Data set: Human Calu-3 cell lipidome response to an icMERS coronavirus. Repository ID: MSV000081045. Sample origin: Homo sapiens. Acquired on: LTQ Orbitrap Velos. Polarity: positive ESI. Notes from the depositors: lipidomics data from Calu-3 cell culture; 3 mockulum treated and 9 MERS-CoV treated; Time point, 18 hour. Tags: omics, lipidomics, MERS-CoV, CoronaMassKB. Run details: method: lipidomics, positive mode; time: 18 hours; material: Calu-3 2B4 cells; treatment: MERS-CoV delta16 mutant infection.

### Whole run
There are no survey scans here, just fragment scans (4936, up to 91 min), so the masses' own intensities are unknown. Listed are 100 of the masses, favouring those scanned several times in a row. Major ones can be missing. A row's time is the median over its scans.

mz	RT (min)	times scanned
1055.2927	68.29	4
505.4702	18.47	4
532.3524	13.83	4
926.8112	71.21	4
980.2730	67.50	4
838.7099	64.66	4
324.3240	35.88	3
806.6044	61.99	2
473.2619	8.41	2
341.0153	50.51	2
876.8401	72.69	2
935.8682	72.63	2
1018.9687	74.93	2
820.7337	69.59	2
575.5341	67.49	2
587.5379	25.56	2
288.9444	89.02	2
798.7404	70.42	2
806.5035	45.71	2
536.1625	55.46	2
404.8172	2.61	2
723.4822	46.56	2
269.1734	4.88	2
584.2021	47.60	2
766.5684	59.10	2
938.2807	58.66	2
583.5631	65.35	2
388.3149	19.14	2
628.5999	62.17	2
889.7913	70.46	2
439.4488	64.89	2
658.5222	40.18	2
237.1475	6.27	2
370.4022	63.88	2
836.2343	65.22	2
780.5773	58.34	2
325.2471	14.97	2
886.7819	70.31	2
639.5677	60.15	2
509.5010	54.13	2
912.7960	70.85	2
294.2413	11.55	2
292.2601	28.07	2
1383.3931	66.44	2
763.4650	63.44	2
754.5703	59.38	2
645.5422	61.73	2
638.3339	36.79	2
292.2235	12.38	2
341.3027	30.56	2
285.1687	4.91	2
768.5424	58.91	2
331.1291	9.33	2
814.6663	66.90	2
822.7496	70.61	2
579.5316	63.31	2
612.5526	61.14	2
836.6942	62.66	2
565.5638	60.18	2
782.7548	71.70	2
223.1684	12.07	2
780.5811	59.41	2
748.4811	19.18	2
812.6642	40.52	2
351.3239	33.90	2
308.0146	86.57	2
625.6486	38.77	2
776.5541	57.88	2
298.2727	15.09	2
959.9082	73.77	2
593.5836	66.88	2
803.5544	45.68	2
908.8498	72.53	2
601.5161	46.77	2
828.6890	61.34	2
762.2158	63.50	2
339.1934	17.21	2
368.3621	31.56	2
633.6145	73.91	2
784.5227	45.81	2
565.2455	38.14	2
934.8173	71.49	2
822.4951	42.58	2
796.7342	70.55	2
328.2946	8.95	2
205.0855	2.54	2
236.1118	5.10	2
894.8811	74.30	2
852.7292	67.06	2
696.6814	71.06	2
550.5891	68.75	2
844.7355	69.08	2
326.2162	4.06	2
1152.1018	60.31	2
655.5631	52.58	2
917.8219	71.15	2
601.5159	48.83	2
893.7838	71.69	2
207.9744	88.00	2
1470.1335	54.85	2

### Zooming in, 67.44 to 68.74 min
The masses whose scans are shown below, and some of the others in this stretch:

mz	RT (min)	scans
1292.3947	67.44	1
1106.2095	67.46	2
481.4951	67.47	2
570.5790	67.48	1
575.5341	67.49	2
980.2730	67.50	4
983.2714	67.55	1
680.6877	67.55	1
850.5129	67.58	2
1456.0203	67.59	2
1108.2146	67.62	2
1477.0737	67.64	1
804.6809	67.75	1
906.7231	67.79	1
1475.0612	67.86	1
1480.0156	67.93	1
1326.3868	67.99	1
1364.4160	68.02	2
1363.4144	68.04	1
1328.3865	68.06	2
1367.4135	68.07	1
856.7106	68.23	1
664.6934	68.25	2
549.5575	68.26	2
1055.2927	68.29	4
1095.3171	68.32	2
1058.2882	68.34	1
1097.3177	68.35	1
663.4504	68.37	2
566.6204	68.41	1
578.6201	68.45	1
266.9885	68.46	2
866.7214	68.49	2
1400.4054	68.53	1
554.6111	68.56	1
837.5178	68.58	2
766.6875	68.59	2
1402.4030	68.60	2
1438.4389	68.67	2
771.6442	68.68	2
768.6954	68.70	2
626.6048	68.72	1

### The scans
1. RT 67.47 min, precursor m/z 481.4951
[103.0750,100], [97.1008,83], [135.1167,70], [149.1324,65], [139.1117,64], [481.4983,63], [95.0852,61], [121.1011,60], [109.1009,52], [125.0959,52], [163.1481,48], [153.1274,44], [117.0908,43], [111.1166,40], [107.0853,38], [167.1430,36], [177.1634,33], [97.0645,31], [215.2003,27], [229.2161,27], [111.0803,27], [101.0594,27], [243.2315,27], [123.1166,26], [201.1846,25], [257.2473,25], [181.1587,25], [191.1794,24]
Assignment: Fragment formulas: 103.0750 C5H11O2+, 97.1008 C7H13+. Tentatively Methyl hentriacontanoate, CCCCCCCCCCCCCCCCCCCCCCCCCCCCCCC(=O)OC or a related isomer (C32H64O2, [M+H]+). Likely class: Fatty Acyls.
Ranked candidates for C32H64O2 [M+H]+:
- Methyl hentriacontanoate, CCCCCCCCCCCCCCCCCCCCCCCCCCCCCCC(=O)OC (21%)
- ethyl triacontanoate, CCCCCCCCCCCCCCCCCCCCCCCCCCCCCC(=O)OCC (5%)
- hexyl hexacosanoate, CCCCCCCCCCCCCCCCCCCCCCCCCC(=O)OCCCCCC (4%)
- something else (70%)

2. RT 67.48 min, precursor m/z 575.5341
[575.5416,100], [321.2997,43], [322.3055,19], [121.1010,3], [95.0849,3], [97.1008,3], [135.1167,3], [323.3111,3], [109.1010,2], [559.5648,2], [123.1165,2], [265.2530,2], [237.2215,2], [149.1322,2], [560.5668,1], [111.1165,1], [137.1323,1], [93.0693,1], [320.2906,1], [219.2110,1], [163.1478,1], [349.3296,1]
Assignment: By mass alone: 135.1167 C10H15+, 121.1010 C9H13+, 109.1010 C8H13+, 97.1008 C7H13+, 95.0849 C7H11+.

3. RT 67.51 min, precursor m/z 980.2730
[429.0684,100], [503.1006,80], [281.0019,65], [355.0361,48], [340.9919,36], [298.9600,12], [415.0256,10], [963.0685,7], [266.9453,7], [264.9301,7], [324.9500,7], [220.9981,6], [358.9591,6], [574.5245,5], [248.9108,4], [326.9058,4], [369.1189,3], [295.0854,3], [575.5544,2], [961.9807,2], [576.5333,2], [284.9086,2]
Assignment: Reads as siloxane background ion. A better scan would help confirm this.

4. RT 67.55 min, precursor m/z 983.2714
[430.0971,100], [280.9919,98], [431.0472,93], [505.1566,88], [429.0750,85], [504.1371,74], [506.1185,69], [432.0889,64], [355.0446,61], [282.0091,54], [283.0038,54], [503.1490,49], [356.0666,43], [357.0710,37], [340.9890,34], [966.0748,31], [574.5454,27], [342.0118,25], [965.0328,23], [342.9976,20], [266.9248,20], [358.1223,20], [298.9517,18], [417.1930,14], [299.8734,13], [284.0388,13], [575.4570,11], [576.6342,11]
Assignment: Reads as siloxane background ion. A better scan would help confirm this.

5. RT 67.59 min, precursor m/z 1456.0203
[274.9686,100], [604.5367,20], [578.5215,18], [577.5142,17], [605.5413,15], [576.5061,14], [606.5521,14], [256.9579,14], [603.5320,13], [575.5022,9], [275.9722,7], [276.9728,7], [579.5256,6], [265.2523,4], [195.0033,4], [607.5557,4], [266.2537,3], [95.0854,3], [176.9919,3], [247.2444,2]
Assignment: Tentative composition C81H149O17P2+. Another ion of the same compound would help confirm this. Some main peaks are unassigned, so the spectrum may be mixed.

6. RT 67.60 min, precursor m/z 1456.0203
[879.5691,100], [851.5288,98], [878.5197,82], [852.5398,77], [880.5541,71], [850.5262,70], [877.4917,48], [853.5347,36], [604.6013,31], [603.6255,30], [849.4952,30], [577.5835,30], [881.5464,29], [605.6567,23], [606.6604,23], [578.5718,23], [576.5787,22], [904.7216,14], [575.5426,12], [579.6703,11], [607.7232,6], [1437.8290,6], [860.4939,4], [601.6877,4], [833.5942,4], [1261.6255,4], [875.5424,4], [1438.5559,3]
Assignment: Tentative composition C81H149O17P2+. Another ion of the same compound would help confirm this. Some main peaks are unassigned, so the spectrum may be mixed.

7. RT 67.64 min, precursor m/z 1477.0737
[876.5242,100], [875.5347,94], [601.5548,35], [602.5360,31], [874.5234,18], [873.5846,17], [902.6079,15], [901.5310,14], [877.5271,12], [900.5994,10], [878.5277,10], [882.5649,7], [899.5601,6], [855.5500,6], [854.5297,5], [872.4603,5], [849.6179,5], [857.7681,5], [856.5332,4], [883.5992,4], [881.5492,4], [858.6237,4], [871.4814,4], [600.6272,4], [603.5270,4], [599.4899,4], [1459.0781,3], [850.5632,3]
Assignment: Tentative composition C81H154NO17P2+. The selected precursor is its M+2 isotope peak.

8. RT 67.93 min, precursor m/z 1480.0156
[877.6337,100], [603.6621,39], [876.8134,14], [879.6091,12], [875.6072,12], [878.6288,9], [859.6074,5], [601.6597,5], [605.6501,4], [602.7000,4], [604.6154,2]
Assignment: Tentative composition C81H150NaO17P2+. A better scan would help confirm this. Some main peaks are unassigned, so the spectrum may be mixed.

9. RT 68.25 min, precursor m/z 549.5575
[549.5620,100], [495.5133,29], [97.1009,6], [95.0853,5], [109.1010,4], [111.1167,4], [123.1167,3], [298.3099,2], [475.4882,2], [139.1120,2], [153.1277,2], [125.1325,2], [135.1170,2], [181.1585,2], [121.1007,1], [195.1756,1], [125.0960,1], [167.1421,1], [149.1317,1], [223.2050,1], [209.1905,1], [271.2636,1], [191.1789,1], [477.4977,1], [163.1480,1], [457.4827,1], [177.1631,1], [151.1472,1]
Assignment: Tentative composition C37H73O2+.

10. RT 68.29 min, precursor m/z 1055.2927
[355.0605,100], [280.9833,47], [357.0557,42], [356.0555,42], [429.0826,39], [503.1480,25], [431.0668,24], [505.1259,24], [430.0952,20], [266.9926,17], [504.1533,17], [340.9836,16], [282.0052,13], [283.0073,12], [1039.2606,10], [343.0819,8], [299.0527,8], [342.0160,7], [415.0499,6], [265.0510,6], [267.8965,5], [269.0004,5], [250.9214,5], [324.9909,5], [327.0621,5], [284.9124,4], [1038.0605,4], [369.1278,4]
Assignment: Reads as siloxane background ion. A better scan would help confirm this.

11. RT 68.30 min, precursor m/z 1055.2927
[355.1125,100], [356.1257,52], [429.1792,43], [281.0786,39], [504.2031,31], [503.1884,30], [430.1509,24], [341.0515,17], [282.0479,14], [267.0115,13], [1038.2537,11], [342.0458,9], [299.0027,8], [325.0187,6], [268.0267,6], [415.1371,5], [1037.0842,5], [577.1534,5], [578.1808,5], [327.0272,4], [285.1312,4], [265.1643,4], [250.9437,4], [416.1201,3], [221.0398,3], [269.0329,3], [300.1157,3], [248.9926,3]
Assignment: Reads as siloxane background ion. A better scan would help confirm this.

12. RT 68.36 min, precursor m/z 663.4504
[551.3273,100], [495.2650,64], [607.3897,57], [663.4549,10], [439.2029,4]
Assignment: Assigned product ions: 607.3897 C38H56O4P+, 551.3273 C34H48O4P+, 495.2650 C30H40O4P+. [M+H]+ of C42H63O4P; probably Tris(2,4-di-tert-butylphenyl)phosphate, CC(C)(C)c1ccc(OP(=O)(Oc2ccc(C(C)(C)C)cc2C(C)(C)C)Oc2ccc(C(C)(C)C)cc2C(C)(C)C)c(C(C)(C)C)c1 or a near isomer.
Ranked candidates for C42H63O4P [M+H]+:
- Tris(2,4-di-tert-butylphenyl)phosphate, CC(C)(C)c1ccc(OP(=O)(Oc2ccc(C(C)(C)C)cc2C(C)(C)C)Oc2ccc(C(C)(C)C)cc2C(C)(C)C)c(C(C)(C)C)c1 (40%)
- tris(3,5-ditert-butylphenyl) phosphate, CC(C)(C)c1cc(OP(=O)(Oc2cc(C(C)(C)C)cc(C(C)(C)C)c2)Oc2cc(C(C)(C)C)cc(C(C)(C)C)c2)cc(C(C)(C)C)c1 (4%)
- something else (56%)

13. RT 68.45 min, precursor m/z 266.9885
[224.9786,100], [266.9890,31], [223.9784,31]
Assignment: Reads as inorganic or metal-containing ion.

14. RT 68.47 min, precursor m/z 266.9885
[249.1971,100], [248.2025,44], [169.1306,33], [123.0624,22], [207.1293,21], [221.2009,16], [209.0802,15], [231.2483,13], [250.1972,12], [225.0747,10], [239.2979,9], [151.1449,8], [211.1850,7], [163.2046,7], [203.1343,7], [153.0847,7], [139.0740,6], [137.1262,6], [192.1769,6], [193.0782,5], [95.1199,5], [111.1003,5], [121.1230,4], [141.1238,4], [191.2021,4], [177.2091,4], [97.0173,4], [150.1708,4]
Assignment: Reads as inorganic or metal-containing ion. A better scan would help confirm this.

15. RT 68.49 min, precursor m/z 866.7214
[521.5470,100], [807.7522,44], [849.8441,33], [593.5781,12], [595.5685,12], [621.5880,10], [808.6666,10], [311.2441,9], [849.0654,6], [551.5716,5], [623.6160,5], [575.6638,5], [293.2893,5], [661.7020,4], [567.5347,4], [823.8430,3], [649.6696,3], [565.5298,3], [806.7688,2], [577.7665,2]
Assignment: Composition C55H96NO6+; not identified further. A better scan would help confirm this.

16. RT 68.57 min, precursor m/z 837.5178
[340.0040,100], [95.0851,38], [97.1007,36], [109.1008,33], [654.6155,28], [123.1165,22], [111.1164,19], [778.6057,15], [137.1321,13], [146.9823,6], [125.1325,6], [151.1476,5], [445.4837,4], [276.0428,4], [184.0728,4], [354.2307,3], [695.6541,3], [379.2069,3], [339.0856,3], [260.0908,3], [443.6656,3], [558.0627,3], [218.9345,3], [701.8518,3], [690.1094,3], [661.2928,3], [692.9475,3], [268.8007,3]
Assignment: By mass alone: 123.1165 C9H15+, 111.1164 C8H15+, 109.1008 C8H13+, 97.1007 C7H13+, 95.0851 C7H11+.

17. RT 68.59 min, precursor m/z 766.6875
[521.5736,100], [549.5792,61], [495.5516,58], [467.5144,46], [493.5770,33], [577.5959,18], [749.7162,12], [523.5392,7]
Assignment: Composition C47H92NO6+; not identified further. A better scan would help confirm this.

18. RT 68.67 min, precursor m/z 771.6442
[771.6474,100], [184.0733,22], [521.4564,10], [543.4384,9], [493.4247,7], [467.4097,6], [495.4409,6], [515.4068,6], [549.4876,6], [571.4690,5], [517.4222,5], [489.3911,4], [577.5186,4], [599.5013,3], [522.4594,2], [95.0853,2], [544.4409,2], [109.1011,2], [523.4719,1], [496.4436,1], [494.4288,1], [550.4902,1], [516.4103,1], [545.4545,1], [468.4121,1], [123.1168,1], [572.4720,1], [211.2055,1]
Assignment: By mass alone: 109.1011 C8H13+, 95.0853 C7H11+.

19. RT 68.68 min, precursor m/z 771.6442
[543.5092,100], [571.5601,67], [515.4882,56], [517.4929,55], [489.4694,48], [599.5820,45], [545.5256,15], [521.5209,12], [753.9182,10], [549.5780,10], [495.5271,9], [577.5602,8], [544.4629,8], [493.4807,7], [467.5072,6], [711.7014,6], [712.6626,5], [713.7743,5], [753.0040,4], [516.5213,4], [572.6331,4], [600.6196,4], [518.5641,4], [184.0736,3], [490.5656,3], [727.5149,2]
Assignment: Composition C47H88NaO6+; not identified further. A better scan would help confirm this.

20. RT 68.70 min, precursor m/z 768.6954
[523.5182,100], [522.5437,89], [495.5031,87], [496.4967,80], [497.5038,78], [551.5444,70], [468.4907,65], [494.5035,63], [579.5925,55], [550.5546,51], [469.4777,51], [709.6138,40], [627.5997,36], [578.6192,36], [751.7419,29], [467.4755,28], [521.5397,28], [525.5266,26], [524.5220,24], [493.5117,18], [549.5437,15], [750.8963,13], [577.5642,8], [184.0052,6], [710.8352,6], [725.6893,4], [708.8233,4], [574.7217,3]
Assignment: Tentative composition C47H92NO6+. The selected precursor is its M+2 isotope peak.

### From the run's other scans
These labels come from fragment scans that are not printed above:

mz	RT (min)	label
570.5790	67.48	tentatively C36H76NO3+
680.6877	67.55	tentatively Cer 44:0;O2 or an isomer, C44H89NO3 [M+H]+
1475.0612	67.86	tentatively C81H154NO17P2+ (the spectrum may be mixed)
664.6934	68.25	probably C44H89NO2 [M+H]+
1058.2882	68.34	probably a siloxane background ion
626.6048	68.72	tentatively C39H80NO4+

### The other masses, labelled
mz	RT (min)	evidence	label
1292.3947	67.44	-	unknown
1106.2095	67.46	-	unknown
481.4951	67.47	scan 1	tentatively Methyl hentriacontanoate or an isomer, C32H64O2 [M+H]+
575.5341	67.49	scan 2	unknown
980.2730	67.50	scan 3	probably a siloxane background ion
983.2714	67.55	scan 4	probably a siloxane background ion
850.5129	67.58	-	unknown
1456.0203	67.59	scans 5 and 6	tentatively C81H149O17P2+ (the spectrum may be mixed)
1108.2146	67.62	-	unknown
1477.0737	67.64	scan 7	perhaps an isotope peak of C81H154NO17P2+
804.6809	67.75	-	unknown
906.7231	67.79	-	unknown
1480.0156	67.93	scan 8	tentatively C81H150NaO17P2+ (the spectrum may be mixed)
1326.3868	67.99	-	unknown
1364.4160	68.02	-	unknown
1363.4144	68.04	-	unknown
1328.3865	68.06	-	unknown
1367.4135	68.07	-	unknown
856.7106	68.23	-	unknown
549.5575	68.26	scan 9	tentatively C37H73O2+
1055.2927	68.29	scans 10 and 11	probably a siloxane background ion
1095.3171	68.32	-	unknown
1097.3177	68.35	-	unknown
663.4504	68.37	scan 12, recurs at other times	likely Tris(2,4-di-tert-butylphenyl)phosphate or an isomer, C42H63O4P [M+H]+, usually a lab contaminant (perhaps background, or a peak's tail)
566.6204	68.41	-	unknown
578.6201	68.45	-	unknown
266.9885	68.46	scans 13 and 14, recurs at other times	probably an inorganic or metal-containing ion (perhaps background, or a peak's tail)
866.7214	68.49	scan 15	probably C55H96NO6+
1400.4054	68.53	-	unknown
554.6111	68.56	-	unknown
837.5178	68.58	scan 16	unknown
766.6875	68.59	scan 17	probably C47H92NO6+
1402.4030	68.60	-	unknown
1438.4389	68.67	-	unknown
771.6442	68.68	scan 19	probably C47H88NaO6+
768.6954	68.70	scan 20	perhaps an isotope peak of C47H92NO6+